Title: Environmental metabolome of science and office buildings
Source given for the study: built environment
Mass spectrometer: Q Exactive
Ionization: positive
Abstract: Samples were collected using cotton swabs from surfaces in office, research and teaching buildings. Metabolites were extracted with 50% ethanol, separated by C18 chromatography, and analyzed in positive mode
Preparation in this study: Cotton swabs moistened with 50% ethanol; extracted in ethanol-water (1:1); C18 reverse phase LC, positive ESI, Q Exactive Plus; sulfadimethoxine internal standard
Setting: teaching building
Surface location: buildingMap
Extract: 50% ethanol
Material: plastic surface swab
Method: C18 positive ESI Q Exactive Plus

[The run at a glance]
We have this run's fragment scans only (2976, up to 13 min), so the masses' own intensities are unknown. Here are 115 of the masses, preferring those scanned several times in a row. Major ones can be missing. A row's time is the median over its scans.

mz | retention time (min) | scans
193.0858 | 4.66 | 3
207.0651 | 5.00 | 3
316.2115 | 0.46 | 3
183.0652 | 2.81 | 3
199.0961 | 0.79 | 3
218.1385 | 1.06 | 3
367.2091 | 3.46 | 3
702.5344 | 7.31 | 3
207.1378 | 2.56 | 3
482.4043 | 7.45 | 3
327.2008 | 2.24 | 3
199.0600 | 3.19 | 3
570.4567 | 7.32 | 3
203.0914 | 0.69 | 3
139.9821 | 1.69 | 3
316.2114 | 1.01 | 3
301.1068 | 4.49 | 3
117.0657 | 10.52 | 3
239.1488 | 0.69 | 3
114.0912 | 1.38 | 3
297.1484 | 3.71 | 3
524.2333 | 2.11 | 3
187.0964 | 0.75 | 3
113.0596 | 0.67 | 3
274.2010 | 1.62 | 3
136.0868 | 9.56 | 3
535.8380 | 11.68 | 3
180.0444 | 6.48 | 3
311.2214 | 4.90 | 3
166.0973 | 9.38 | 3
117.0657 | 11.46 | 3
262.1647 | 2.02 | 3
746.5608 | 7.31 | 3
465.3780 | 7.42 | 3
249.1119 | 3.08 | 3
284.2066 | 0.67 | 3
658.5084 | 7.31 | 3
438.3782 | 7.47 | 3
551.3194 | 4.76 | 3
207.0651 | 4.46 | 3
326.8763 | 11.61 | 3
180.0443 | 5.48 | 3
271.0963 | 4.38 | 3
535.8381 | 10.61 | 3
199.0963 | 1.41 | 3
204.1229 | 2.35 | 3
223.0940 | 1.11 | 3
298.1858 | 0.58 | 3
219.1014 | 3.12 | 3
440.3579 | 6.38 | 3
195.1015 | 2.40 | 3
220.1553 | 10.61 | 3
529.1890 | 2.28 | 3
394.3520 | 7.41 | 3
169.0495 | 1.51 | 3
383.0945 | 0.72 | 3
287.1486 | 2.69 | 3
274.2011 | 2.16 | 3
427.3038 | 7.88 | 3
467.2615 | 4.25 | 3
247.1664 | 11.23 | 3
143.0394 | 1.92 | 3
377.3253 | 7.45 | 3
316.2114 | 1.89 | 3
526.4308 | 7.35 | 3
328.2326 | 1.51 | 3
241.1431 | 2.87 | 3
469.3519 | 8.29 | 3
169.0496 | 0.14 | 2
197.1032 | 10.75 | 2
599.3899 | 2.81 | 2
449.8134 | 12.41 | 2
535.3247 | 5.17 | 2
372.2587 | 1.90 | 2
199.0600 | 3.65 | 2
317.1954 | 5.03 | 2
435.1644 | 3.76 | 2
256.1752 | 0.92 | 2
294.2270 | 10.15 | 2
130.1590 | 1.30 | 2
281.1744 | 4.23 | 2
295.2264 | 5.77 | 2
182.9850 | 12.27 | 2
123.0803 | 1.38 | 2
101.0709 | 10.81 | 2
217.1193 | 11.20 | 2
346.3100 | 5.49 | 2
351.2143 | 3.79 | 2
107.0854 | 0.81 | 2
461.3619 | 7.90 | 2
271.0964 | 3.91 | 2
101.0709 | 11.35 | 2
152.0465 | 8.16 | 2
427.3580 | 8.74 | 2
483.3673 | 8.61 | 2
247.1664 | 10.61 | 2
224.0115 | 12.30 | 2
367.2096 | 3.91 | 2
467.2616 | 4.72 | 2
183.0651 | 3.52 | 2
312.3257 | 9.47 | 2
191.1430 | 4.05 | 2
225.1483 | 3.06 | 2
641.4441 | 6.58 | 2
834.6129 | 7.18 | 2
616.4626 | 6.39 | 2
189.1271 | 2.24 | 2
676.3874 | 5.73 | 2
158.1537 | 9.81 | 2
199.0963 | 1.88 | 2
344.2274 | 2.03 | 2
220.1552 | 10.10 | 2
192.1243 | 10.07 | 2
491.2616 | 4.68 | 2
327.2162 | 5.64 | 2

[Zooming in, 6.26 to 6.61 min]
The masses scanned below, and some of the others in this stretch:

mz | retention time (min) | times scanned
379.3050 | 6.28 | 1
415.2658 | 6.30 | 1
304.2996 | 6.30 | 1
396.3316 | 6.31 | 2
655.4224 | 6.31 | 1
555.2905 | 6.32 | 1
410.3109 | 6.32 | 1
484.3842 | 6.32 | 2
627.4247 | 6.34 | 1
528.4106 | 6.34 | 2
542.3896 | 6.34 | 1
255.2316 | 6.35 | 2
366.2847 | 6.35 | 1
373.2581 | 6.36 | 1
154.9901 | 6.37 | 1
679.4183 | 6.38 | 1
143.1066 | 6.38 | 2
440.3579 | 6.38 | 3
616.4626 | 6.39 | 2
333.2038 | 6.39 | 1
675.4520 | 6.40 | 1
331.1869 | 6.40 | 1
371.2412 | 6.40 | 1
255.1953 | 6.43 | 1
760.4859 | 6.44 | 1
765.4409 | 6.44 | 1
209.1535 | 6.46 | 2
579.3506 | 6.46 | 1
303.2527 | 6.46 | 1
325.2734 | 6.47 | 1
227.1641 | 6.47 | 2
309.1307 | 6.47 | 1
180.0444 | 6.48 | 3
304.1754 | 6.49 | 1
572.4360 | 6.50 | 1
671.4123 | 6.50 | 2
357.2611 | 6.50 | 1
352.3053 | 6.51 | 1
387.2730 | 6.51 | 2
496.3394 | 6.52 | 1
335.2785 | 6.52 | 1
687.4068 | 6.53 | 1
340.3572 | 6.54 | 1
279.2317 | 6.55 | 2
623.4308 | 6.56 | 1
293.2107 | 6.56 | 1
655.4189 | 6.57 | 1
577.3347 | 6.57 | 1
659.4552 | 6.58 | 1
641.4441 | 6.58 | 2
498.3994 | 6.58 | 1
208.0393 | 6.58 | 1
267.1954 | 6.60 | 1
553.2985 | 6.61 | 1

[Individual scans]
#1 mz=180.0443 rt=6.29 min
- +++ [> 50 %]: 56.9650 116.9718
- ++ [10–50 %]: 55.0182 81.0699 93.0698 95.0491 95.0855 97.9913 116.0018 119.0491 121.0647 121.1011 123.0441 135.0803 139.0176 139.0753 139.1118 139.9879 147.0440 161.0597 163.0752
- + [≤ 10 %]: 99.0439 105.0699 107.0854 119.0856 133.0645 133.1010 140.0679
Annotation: Low-mass fragments fit 105.0699 C8H9+, 55.0182 C3H3O+. No formula scored well. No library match.

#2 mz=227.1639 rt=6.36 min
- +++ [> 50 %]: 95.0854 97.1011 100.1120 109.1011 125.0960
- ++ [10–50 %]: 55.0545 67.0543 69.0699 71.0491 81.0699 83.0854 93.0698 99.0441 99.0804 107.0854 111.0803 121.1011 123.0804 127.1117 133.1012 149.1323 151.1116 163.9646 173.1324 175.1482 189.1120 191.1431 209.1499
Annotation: Mass differences fit 2 H2O to 191.1431, 3 H2O to 173.1324. Peaks explained: 151.1116 C10H15O+, 109.1011 C8H13+, 97.1011 C7H13+, 95.0854 C7H11+. Ion C13H23O3+, likely [M+H]+ of C13H22O3; structure open.

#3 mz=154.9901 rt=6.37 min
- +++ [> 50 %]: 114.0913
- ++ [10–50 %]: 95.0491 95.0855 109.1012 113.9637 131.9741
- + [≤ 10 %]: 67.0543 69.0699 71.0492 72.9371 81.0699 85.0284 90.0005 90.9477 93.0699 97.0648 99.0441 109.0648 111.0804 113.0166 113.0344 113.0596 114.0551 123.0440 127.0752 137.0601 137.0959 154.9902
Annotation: No formula scored well. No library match.

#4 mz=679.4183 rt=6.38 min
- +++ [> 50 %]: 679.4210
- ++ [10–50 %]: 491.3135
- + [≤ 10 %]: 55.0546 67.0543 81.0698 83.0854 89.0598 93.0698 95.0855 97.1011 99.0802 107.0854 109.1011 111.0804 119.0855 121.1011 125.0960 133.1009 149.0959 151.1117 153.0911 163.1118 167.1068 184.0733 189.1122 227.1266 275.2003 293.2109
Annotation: Low-mass fragments fit 109.1011 C8H13+, 107.0854 C8H11+, 97.1011 C7H13+, 95.0855 C7H11+, 83.0854 C6H11+. Formula candidates: C41H59O8+ 0.21. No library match.

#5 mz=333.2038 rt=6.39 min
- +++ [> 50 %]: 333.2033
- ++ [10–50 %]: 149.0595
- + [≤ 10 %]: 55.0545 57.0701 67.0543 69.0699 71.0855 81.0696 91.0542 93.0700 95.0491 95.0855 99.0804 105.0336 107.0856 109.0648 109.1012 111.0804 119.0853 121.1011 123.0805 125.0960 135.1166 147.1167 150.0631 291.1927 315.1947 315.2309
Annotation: Mass differences fit C2H2O to 291.1927. Tentative composition C18H30NaO4+. Another ion of the same compound would help confirm this.

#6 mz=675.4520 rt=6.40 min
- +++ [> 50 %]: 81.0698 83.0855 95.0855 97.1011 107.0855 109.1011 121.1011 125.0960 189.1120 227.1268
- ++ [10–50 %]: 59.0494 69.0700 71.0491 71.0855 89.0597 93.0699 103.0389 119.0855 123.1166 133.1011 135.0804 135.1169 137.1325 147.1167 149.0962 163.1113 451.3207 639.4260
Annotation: Low-mass fragments fit 109.1011 C8H13+, 107.0855 C8H11+, 97.1011 C7H13+, 95.0855 C7H11+, 81.0698 C6H9+. No formula scored well. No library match.

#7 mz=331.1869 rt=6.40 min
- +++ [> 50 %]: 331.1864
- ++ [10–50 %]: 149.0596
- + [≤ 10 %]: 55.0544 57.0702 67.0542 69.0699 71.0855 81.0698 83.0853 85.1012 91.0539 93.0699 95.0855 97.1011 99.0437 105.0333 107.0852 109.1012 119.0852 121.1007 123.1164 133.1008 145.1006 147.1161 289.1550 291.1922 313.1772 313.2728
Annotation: Tentatively 2-(2-heptoxyethoxy)ethyl benzoate, CCCCCCCOCCOCCOC(=O)c1ccccc1 (C18H28O4, [M+Na]+). This scan alone may not settle the call.
Chance of each structure for C18H28O4 [M+Na]+:
  2-(2-heptoxyethoxy)ethyl benzoate, CCCCCCCOCCOCCOC(=O)c1ccccc1, p=0.57
  not listed, p=0.43

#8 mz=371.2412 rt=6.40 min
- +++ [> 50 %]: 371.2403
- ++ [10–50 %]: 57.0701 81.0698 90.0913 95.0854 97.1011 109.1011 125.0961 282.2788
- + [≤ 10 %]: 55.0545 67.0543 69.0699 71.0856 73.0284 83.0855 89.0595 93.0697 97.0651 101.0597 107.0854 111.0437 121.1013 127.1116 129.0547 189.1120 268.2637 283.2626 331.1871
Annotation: Tentative composition C20H35O6+. Possibly formed in the source.

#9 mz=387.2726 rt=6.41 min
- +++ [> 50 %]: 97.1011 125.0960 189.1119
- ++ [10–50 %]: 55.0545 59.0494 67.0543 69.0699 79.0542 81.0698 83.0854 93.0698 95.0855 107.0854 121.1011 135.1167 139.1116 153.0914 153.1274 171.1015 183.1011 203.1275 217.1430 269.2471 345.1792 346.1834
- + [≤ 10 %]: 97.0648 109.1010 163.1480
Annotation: Fragment formulas: 203.1275 C10H19O4+, 189.1119 C9H17O4+, 97.1011 C7H13+. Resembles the [M+H-H2O]+ spectrum of 16-hydroxypalmitic acid (O=C(O)CCCCCCCCCCCCCCCO, m/z 255.2319); the precursor differs by +C5H8O4. That gives C21H39O6+. The scaffold is a hypothesis.

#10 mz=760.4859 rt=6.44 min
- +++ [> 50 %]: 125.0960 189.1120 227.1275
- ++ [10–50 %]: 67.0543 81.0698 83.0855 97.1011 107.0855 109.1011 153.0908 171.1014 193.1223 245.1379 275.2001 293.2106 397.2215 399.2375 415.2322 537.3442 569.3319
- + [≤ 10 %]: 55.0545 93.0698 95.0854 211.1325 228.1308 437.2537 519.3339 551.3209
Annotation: Ion C39H70NO13+, likely [M+NH4]+ of C39H66O13; structure open.

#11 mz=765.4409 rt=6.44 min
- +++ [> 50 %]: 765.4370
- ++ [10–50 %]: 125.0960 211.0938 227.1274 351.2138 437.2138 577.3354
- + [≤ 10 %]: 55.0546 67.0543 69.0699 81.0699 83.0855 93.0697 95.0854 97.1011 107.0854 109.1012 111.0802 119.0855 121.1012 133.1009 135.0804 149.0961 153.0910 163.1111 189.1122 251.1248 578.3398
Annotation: Comes out with scan 10, and the two masses fit one molecule, C39H66O13, as [M+NH4]+ there and [M+Na]+ here. So this ion is probably C39H66NaO13+.

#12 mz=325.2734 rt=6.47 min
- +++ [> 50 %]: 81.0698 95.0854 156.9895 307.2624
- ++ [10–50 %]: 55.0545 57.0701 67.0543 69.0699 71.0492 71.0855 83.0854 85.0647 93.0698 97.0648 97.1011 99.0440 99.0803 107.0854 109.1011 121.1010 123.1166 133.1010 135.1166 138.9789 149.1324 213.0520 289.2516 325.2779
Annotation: Mass differences fit H2O to 307.2624, 2 H2O to 289.2516. Ion C20H37O3+, likely [M+H]+ of C20H36O3; structure open.

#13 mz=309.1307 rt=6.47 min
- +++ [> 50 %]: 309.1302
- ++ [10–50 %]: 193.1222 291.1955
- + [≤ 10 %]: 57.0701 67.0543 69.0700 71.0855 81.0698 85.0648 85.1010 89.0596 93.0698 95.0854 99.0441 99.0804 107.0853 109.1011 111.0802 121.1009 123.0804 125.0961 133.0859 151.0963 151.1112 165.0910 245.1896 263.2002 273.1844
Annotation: Ion C14H22NaO6+, likely [M+Na]+ of C14H22O6; structure open. Another ion of the same compound would help confirm this.

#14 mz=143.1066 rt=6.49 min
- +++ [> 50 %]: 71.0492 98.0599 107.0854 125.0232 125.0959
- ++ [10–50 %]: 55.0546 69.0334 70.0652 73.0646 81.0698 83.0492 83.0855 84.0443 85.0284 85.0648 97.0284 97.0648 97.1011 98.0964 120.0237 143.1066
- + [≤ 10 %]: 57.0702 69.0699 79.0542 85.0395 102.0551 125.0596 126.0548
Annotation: Mass differences fit 2 H2O to 107.0854, CH2O2 to 97.1011, C2H6O to 97.0648, C2H4O2 to 83.0855. Low-mass fragments fit 98.0599 C5H8NO+, 97.1011 C7H13+, 97.0648 C6H9O+, 85.0648 C5H9O+, 71.0492 C4H7O+. No formula scored well. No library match.

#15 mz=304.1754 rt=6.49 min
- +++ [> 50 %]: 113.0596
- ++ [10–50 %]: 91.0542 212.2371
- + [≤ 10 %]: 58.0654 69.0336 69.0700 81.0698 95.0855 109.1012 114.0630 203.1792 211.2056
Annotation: Appears at about the same time as scan 13, and the two masses fit one molecule, C14H22O6, as [M+Na]+ there and [M+NH4]+ here. Peaks explained: 113.0596 C6H9O2+, 95.0855 C7H11+, 91.0542 C7H7+. [M+NH4]+ of C14H22O6; a weak lead is C=C(C)C(=O)OCCOCCOCCOC(=O)C(=C)C or something close to it. Class: Carboxylic acids and derivatives.
Chance of each structure for C14H22O6 [M+NH4]+:
  C=C(C)C(=O)OCCOCCOCCOC(=O)C(=C)C, p=0.46
  not listed, p=0.54

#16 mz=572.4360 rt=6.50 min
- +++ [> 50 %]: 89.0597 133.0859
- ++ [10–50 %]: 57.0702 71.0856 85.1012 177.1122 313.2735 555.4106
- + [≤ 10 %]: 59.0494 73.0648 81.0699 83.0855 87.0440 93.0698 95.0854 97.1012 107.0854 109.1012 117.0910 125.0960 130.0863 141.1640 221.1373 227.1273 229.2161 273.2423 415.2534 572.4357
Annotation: Mass differences fit NH3 to 555.4106. [M+NH4]+ of C28H58O10; a weak lead is CCCCCCCCCCOCCOCCOCCOCCOCCOCCOCCOCCOCCO or something close to it.

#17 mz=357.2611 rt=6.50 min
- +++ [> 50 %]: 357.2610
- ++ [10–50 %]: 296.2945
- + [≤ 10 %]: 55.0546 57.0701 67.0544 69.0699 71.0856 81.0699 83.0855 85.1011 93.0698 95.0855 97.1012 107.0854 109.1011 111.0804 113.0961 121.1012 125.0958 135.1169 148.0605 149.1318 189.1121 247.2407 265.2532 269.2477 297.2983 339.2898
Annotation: Tentative composition C18H38NaO5+.

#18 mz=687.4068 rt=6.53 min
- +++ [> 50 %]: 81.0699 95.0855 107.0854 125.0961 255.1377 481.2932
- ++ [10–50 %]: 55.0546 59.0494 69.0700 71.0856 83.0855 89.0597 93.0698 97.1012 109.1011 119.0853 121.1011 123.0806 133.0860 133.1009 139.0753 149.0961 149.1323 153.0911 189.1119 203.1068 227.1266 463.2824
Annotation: Tentative composition C35H55N6O8+. This spectrum alone may not be enough to confirm it.

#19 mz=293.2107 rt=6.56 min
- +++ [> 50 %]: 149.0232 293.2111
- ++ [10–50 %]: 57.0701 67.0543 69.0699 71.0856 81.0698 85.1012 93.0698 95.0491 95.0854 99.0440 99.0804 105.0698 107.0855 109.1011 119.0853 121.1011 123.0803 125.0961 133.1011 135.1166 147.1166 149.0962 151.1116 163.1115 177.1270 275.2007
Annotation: Mass differences fit H2O to 275.2007. Ion formula C18H29O3+; adduct and structure open.

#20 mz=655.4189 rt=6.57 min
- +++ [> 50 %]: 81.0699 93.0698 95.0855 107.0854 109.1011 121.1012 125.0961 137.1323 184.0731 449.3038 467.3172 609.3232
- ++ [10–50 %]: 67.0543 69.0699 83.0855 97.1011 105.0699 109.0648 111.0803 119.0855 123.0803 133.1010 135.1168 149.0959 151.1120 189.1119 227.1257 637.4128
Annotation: Low-mass fragments fit 109.1011 C8H13+, 107.0854 C8H11+, 95.0855 C7H11+, 93.0698 C7H9+, 81.0699 C6H9+. No formula scored well. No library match.

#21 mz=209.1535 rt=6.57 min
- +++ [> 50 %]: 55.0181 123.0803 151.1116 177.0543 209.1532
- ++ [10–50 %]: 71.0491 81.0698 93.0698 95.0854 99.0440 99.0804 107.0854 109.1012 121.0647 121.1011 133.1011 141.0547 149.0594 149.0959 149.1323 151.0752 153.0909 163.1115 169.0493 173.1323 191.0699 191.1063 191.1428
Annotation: Mass differences fit H2O to 191.1428, 2 H2O to 173.1323, C2H6O to 163.1115, C2H4O2 to 149.1323. Fragment formulas: 151.1116 C10H15O+, 149.1323 C11H17+, 123.0803 C8H11O+, 107.0854 C8H11+, 99.0440 C5H7O2+, 55.0181 C3H3O+. Ion C13H21O2+, likely [M+H]+ of C13H20O2; structure open.

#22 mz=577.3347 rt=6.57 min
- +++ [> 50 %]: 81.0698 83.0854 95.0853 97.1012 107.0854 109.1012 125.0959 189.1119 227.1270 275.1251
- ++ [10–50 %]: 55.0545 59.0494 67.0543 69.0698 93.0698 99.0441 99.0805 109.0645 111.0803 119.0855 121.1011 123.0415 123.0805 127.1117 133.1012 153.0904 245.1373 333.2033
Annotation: Ion C30H50NaO9+, likely [M+Na]+ of C30H50O9; structure open. This scan alone may not settle the call.

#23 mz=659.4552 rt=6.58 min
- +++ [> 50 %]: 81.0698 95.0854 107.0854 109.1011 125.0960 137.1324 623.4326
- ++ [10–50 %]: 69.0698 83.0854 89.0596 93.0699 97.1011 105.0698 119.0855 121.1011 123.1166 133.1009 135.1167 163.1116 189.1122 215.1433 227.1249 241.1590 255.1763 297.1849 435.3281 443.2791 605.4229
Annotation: Mass differences fit 2 H2O to 623.4326, 3 H2O to 605.4229. Low-mass fragments fit 137.1324 C10H17+, 109.1011 C8H13+, 107.0854 C8H11+, 95.0854 C7H11+, 81.0698 C6H9+. No formula scored well. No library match.

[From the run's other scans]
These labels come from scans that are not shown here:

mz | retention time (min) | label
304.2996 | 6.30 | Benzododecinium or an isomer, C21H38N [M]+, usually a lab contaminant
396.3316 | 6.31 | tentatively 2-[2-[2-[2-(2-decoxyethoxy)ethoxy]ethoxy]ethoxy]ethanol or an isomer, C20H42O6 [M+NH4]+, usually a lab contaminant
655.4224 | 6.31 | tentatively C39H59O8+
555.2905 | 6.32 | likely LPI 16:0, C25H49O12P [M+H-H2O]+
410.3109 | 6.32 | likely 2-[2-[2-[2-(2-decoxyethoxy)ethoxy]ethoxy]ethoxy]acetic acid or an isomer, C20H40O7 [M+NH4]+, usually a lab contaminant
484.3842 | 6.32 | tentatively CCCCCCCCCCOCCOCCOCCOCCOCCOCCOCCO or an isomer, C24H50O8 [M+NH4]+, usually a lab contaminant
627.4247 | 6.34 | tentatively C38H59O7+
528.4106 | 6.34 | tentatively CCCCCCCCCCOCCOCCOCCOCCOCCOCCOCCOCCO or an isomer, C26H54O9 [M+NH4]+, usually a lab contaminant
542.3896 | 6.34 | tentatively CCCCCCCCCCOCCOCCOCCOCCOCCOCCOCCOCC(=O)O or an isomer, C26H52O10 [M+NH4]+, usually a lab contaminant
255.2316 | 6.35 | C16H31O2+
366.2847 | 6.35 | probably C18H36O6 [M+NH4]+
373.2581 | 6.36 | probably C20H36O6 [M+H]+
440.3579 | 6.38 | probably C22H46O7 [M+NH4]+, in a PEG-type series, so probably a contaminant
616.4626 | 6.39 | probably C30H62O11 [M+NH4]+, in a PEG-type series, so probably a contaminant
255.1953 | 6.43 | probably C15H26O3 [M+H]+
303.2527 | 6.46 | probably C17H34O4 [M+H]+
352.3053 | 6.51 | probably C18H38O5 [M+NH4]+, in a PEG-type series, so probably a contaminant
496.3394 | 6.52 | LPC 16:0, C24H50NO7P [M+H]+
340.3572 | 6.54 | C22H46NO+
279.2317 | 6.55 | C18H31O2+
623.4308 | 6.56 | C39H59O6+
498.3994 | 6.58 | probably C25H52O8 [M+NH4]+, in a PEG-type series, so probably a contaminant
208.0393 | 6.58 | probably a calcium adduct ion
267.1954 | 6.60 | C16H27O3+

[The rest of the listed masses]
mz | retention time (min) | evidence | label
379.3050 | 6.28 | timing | probably [M+H]+ of the molecule that gives 396.3316 (C20H42O6), usually a lab contaminant
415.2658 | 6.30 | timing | probably [M+Na]+ of the molecule that gives 410.3109 (C20H40O7), usually a lab contaminant
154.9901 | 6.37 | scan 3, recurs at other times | no label (perhaps background, or a peak's tail)
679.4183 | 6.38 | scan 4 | no label
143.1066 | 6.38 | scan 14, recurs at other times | no label (perhaps background, or a peak's tail)
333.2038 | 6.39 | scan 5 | tentatively C18H30NaO4+
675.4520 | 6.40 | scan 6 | no label
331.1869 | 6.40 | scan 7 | tentatively 2-(2-heptoxyethoxy)ethyl benzoate, C18H28O4 [M+Na]+, usually a lab contaminant
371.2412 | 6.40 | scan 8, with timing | tentatively C20H35O6+, though it may just be [M+Na]+ of the molecule that gives 366.2847 (C18H36O6)
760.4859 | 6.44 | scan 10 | probably C39H66O13 [M+NH4]+
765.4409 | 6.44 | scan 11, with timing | probably [M+Na]+ of the molecule that gives 760.4859 (C39H66O13)
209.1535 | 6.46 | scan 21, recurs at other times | probably C13H20O2 [M+H]+ (perhaps background, or a peak's tail)
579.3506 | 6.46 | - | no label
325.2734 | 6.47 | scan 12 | probably C20H36O3 [M+H]+
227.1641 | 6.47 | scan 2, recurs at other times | probably C13H22O3 [M+H]+ (perhaps background, or a peak's tail)
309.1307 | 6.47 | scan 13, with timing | probably [M+Na]+ of the molecule that gives 304.1754 (tentatively C=C(C)C(=O)OCCOCCOCCOC(=O)C(=C)C or an isomer), usually a lab contaminant
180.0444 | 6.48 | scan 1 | no label
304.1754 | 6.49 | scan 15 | tentatively C=C(C)C(=O)OCCOCCOCCOC(=O)C(=C)C or an isomer, C14H22O6 [M+NH4]+, usually a lab contaminant
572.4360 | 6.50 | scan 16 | tentatively CCCCCCCCCCOCCOCCOCCOCCOCCOCCOCCOCCOCCO or an isomer, C28H58O10 [M+NH4]+, usually a lab contaminant
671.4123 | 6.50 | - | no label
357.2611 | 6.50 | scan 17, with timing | probably [M+Na]+ of the molecule that gives 352.3053 (C18H38O5), in a PEG-type series, so probably a contaminant
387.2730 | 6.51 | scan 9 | C21H39O6+
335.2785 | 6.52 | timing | probably [M+H]+ of the molecule that gives 352.3053 (C18H38O5), in a PEG-type series, so probably a contaminant
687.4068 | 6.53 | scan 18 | tentatively C35H55N6O8+
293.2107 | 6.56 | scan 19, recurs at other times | C18H29O3+ (perhaps background, or a peak's tail)
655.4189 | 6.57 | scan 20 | no label
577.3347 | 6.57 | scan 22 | probably C30H50O9 [M+Na]+
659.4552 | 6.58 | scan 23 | no label
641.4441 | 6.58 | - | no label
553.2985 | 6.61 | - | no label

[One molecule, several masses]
- At 6.31 min, 2 masses probably come from one molecule, tentatively 2-[2-[2-[2-(2-decoxyethoxy)ethoxy]ethoxy]ethoxy]ethanol or an isomer (C20H42O6), usually a lab contaminant: 396.3316 [M+NH4]+ and 379.3050 [M+H]+.
- At 6.32 min, 2 masses probably come from one molecule, likely 2-[2-[2-[2-(2-decoxyethoxy)ethoxy]ethoxy]ethoxy]acetic acid or an isomer (C20H40O7), usually a lab contaminant: 410.3109 [M+NH4]+ and 415.2658 [M+Na]+.
- At 6.44 min, 2 masses probably come from one molecule, C39H66O13: 760.4859 [M+NH4]+ and 765.4409 [M+Na]+.
- At 6.49 min, 2 masses probably come from one molecule, tentatively C=C(C)C(=O)OCCOCCOCCOC(=O)C(=C)C or an isomer (C14H22O6), usually a lab contaminant: 304.1754 [M+NH4]+ and 309.1307 [M+Na]+.
- At 6.51 min, 3 masses probably come from one molecule, C18H38O5, in a PEG-type series, so probably a contaminant: 352.3053 [M+NH4]+, 335.2785 [M+H]+ and 357.2611 [M+Na]+.